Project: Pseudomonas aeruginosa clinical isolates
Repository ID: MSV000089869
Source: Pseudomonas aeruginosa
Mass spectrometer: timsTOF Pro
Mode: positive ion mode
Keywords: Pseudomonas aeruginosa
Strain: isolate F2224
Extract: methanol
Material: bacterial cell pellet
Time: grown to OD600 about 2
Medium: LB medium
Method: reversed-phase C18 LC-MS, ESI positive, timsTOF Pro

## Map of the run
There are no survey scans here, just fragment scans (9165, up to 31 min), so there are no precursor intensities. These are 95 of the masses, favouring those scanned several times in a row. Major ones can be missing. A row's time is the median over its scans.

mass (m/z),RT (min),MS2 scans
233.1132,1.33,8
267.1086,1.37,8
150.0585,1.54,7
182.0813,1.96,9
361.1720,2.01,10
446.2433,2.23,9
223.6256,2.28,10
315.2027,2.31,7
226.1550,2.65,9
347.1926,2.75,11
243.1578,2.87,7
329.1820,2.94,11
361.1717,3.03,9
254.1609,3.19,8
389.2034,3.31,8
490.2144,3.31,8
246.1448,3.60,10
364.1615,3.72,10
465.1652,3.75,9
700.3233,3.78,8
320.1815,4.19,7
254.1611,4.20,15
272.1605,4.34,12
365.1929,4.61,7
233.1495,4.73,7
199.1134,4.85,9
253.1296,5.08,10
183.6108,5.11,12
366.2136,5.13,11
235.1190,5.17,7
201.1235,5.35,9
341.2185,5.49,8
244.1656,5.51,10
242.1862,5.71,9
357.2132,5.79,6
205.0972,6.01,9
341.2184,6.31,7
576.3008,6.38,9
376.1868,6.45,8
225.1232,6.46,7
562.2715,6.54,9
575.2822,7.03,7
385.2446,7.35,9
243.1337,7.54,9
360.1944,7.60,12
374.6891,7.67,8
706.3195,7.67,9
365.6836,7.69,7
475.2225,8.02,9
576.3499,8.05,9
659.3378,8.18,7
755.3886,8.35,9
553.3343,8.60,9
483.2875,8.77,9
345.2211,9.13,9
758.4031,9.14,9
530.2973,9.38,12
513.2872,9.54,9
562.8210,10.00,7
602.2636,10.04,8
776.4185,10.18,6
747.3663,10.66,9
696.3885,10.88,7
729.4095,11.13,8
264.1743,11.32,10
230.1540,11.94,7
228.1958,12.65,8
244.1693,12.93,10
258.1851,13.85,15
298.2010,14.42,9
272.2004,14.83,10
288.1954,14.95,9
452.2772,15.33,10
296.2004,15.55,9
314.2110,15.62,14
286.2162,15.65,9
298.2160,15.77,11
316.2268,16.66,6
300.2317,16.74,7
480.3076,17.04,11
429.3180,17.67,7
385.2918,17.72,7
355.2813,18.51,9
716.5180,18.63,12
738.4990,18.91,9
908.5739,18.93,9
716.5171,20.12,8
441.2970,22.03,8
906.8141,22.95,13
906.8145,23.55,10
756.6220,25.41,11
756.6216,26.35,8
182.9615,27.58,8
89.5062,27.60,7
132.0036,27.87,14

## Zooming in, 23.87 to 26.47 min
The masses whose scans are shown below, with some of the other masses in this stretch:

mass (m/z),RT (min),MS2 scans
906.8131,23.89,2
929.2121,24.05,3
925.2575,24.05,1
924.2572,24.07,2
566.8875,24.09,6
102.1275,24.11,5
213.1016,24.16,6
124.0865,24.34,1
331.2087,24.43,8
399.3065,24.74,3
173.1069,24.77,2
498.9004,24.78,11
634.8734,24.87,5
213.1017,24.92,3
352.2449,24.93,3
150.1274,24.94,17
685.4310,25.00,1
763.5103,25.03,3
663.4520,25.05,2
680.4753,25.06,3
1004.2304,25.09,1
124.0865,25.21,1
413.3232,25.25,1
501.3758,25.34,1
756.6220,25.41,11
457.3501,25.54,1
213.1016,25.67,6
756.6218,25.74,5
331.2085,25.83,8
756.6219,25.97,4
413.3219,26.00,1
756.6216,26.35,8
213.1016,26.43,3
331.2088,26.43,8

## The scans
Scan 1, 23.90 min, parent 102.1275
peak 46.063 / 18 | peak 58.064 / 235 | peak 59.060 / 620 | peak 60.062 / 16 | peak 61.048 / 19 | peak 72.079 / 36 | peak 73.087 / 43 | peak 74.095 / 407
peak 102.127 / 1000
Ion formula C6H16N+; adduct and structure open. A better scan would help confirm this.

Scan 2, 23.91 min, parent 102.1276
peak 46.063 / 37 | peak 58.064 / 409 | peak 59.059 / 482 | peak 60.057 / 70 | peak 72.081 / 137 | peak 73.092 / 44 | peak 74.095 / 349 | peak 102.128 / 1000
Ion formula C6H16N+; adduct and structure open. A better scan would help confirm this.

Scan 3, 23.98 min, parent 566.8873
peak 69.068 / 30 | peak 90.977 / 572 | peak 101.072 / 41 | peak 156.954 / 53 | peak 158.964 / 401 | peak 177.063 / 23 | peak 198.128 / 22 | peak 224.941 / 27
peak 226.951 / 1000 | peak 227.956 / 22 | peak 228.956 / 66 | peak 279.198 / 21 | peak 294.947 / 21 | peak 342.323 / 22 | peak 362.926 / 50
Reads as salt cluster ion. (p = 0.80)

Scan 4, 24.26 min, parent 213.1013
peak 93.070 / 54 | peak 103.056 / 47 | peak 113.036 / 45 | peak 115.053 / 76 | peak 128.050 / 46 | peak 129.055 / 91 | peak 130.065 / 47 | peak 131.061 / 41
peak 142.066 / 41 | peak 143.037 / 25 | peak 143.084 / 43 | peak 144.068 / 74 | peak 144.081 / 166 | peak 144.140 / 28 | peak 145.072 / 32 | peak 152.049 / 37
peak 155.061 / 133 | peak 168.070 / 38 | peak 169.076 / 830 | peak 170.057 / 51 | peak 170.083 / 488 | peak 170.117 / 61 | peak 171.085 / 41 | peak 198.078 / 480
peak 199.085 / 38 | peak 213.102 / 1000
[M+H]+ of C13H12N2O, probably Harmine, COc1ccc2c(c1)[nH]c1c(C)nccc12. (p = 0.86). Class: Harmala alkaloids.
Peaks:
- 93.070 C7H9+
- 128.050 C9H6N+ (loss of C4H7NO)
- 130.065 C9H8N+ (loss of C4H5NO)
- 131.061 C8H7N2+ (loss of C5H6O)
- 142.066 C10H8N+ (loss of C3H5NO)
- 144.081 C10H10N+ (loss of C3H3NO)
- 152.049 C11H6N+ (loss of C2H7NO)
- 155.061 C10H7N2+ (loss of C3H6O)
- 169.076 C11H9N2+ (loss of C2H4O)
- 170.083 C11H10N2+•
- 213.102 C13H13N2O+ precursor
Possible structures for C13H12N2O [M+H]+ (probability):
- Harmine, COc1ccc2c(c1)[nH]c1c(C)nccc12 (86%)
- not listed (14%)

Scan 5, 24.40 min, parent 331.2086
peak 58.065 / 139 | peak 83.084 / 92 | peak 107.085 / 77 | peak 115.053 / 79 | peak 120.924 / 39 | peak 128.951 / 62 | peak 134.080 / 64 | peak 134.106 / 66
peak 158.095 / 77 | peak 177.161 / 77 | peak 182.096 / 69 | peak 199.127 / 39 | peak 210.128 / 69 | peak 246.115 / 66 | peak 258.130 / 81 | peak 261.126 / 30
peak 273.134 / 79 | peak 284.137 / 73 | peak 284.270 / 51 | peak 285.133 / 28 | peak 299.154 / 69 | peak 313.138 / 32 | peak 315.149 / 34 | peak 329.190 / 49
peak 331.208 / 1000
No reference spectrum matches. Formula: undetermined. Small ions: 107.085 C8H11+, 58.065 C3H8N+.

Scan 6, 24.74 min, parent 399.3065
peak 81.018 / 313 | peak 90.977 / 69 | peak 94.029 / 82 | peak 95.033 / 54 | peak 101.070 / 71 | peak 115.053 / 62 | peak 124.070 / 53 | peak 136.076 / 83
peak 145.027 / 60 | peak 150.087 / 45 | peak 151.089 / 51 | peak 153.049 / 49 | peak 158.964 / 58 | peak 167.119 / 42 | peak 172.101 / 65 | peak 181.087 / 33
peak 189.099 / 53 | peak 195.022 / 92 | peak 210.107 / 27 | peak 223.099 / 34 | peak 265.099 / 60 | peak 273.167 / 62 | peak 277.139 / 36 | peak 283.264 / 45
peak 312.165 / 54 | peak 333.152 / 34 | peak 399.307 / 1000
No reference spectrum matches. Formula: undetermined. Small ions: 167.119 C9H15N2O+, 136.076 C8H10NO+, 94.029 C5H4NO+. Commonly read as 136.076 (tyrosine immonium), though other structures fit.

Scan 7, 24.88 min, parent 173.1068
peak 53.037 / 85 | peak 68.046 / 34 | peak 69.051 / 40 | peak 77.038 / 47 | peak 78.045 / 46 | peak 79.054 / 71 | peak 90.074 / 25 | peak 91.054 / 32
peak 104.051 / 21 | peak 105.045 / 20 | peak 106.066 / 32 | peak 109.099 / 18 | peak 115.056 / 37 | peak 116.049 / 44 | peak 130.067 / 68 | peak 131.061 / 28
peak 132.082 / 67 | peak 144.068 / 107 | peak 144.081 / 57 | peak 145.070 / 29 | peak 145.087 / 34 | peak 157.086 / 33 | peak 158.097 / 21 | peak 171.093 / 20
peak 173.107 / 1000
Best ion formula, uncertain: C11H13N2+.

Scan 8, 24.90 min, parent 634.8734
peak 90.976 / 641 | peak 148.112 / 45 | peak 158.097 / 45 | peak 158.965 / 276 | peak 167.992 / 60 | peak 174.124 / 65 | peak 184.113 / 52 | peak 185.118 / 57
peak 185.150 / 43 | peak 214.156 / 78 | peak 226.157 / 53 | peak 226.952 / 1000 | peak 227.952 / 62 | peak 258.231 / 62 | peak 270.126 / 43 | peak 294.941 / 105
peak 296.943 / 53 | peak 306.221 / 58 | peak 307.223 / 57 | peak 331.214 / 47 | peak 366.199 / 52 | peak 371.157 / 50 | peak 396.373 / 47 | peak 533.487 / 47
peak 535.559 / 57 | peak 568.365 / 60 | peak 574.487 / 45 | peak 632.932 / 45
Reads as salt cluster ion. A better scan would help confirm this. (p = 0.78)

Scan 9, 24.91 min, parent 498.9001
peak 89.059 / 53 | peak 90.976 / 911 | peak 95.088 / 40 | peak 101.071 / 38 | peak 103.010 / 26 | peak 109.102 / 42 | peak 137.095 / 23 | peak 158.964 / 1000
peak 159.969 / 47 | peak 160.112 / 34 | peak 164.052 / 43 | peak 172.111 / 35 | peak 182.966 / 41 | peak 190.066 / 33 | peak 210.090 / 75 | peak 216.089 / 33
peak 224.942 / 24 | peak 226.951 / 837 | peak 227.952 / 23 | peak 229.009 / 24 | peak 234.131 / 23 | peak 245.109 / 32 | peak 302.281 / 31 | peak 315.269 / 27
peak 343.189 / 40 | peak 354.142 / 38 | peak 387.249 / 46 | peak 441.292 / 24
Reads as salt cluster ion. (p = 0.96)

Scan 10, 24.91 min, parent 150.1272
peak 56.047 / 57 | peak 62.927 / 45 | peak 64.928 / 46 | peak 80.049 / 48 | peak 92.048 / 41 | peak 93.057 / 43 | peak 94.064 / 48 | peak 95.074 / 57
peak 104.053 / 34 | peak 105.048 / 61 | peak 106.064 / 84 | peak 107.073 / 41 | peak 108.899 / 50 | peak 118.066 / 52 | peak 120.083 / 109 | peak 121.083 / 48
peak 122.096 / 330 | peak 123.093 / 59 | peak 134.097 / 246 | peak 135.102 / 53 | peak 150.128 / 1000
Ion formula C10H16N+; adduct and structure open. A better scan would help confirm this.

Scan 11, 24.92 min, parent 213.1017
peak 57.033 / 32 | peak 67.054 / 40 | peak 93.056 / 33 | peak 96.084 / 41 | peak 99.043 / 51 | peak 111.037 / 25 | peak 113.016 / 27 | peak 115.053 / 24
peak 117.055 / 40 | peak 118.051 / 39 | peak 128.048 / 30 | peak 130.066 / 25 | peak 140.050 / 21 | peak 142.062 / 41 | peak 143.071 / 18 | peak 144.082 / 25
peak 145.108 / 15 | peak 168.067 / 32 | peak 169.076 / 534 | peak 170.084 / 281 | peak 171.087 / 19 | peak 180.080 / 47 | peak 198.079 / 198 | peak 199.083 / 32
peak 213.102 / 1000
[M+H]+ of C13H12N2O, probably Harmine, COc1ccc2c(c1)[nH]c1c(C)nccc12. (p = 0.84). Class: Harmala alkaloids.
Peaks:
- 57.033 C3H5O+
- 67.054 C5H7+
- 130.066 C9H8N+ (loss of C4H5NO)
- 169.076 C11H9N2+ (loss of C2H4O)
- 170.084 C11H10N2+•
- 198.079 C12H10N2O+•
- 213.102 C13H13N2O+ precursor
Possible structures for C13H12N2O [M+H]+ (probability):
- Harmine, COc1ccc2c(c1)[nH]c1c(C)nccc12 (84%)
- not listed (16%)

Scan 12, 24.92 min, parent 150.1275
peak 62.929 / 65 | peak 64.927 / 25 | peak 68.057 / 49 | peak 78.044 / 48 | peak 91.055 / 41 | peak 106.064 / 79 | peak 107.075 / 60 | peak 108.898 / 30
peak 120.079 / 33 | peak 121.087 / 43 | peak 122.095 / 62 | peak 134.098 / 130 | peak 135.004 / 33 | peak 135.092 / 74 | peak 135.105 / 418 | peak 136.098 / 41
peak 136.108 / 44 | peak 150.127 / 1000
Ion formula C10H16N+; adduct and structure open. A better scan would help confirm this.

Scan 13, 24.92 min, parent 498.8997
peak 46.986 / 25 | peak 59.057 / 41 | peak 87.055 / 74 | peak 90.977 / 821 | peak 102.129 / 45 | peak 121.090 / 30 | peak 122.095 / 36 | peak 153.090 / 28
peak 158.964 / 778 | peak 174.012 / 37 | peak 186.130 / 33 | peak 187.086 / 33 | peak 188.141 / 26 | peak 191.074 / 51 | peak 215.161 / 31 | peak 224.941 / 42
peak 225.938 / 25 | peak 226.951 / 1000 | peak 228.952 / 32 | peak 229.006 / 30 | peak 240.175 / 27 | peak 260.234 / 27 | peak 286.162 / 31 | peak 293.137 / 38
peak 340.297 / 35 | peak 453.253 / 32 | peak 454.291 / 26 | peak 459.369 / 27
Reads as salt cluster ion. (p = 0.96)

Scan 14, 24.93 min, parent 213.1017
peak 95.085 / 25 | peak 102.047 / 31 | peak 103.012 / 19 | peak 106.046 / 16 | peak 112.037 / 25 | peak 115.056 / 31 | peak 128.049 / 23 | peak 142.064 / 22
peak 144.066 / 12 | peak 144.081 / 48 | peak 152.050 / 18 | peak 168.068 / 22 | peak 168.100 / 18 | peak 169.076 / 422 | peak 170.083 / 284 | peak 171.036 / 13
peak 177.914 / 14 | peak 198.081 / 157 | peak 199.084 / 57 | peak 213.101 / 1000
Ion formula C13H13N2O+; adduct and structure open. A better scan would help confirm this.

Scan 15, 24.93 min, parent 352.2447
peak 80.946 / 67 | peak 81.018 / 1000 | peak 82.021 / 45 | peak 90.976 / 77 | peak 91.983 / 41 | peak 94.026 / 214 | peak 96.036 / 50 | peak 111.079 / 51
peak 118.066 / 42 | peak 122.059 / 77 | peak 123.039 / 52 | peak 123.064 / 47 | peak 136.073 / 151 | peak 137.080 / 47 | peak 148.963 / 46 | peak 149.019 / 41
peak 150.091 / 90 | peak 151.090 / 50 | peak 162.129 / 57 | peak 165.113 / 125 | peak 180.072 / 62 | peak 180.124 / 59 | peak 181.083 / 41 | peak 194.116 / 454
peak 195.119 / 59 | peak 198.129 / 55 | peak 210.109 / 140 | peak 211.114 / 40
Ion C18H35NNaO4+, likely [M+Na]+ of C18H35NO4; structure open. (p = 0.73).
Peaks:
- 94.026 C3H5NNaO+
- 111.079 C5H12NaO+
- 118.066 C8H8N+
- 122.059 C7H8NO+
- 136.073 C6H11NNaO+
- 137.080 C5H13O4+
- 150.091 C9H12NO+
- 162.129 C11H16N+
- 165.113 C7H17O4+
- 181.083 C8H14NaO3+
- 194.116 C9H17NNaO2+
Possible structures for C18H35NO4 [M+Na]+ (probability):
- CCCCCCCCC1OOC(CCCCCCCC(N)=O)O1 (in silico) (19%)
- not listed (81%)

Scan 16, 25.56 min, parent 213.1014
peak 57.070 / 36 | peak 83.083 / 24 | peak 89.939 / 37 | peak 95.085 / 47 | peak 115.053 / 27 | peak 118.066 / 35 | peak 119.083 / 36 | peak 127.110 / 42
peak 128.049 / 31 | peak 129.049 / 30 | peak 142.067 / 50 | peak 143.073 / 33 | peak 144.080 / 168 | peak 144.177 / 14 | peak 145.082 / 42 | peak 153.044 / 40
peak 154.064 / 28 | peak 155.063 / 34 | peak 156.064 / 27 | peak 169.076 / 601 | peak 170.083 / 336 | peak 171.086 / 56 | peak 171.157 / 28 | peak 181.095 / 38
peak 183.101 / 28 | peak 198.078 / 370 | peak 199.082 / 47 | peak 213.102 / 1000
Ion C13H13N2O+, likely [M+H]+ of C13H12N2O; structure open. A better scan would help confirm this. (p = 0.75).
Peaks:
- 118.066 C8H8N+ (loss of C5H5NO)
- 144.080 C10H10N+ (loss of C3H3NO)
- 169.076 C11H9N2+ (loss of C2H4O)
- 198.078 C12H10N2O+•
- 213.102 C13H13N2O+ precursor
Possible structures for C13H12N2O [M+H]+ (probability):
- Harmine, COc1ccc2c(c1)[nH]c1c(C)nccc12 (27%)
- 6-Methoxyharman, COc1ccc2[nH]c3c(C)nccc3c2c1 (14%)
- not listed (59%)

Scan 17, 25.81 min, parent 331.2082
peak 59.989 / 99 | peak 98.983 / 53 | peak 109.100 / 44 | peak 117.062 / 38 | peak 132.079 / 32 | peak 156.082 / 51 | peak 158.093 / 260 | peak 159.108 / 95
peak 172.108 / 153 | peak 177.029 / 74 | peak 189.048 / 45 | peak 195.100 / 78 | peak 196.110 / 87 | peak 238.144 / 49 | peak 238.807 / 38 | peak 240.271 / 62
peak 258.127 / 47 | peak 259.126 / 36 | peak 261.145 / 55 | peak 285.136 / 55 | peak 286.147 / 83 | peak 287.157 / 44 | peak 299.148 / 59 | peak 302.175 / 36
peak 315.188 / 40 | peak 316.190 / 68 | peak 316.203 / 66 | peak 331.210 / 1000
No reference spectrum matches. Formula: undetermined. Small ions: 172.108 C7H14N3O2+.

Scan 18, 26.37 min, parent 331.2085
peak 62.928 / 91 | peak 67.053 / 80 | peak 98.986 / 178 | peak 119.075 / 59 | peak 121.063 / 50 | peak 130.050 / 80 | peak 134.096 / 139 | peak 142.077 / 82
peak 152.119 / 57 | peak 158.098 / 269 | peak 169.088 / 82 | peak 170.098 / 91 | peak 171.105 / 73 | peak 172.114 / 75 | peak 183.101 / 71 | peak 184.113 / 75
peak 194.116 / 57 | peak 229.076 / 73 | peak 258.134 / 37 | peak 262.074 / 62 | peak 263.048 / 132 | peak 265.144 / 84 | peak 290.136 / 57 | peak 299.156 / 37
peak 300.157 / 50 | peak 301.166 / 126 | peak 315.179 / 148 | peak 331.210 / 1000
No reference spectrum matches. Formula: undetermined. Small ions: 130.050 C5H8NO3+.

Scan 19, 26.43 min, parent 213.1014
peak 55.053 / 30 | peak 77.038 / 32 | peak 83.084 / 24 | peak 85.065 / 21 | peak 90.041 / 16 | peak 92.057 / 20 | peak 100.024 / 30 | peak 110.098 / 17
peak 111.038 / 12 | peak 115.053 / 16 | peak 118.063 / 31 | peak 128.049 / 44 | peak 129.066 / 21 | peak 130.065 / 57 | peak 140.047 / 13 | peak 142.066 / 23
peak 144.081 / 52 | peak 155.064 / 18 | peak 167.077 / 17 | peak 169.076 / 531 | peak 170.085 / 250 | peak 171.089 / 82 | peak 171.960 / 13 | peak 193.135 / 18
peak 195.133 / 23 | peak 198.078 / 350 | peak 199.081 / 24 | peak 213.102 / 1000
Best ion formula, uncertain: C13H13N2O+. The call may need more than this one scan.

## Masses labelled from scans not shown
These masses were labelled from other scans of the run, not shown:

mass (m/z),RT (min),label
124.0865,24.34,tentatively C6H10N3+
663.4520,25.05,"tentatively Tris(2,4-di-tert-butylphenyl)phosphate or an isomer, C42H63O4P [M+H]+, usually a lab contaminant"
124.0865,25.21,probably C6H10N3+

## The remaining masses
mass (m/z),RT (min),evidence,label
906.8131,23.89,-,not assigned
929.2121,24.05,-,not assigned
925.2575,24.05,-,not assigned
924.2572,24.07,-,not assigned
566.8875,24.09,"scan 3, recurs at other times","probably a salt cluster ion (perhaps background, or a peak's tail)"
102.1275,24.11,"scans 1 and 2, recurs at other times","probably C6H16N+ (perhaps background, or a peak's tail)"
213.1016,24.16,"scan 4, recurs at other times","likely Harmine, C13H12N2O [M+H]+ (perhaps background, or a peak's tail)"
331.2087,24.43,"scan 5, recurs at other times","not assigned (perhaps background, or a peak's tail)"
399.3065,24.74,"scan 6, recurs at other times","not assigned (perhaps background, or a peak's tail)"
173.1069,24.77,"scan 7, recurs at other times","tentatively C11H13N2+ (perhaps background, or a peak's tail)"
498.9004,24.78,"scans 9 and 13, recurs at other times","probably a salt cluster ion (perhaps background, or a peak's tail)"
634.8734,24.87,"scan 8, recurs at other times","probably a salt cluster ion (perhaps background, or a peak's tail)"
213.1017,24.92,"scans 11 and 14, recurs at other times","likely Harmine, C13H12N2O [M+H]+ (perhaps background, or a peak's tail)"
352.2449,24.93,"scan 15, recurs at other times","probably C18H35NO4 [M+Na]+ (perhaps background, or a peak's tail)"
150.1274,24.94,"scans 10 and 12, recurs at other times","probably C10H16N+ (perhaps background, or a peak's tail)"
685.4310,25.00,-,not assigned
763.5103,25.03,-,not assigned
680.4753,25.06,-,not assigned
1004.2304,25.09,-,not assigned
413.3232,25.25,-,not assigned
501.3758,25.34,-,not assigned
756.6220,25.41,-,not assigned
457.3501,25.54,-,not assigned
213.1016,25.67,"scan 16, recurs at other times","probably C13H12N2O [M+H]+ (perhaps background, or a peak's tail)"
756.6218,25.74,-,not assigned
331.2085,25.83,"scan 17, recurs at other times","not assigned (perhaps background, or a peak's tail)"
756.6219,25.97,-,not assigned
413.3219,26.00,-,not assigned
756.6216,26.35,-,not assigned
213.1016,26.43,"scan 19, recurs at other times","tentatively C13H13N2O+ (perhaps background, or a peak's tail)"
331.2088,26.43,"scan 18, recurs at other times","not assigned (perhaps background, or a peak's tail)"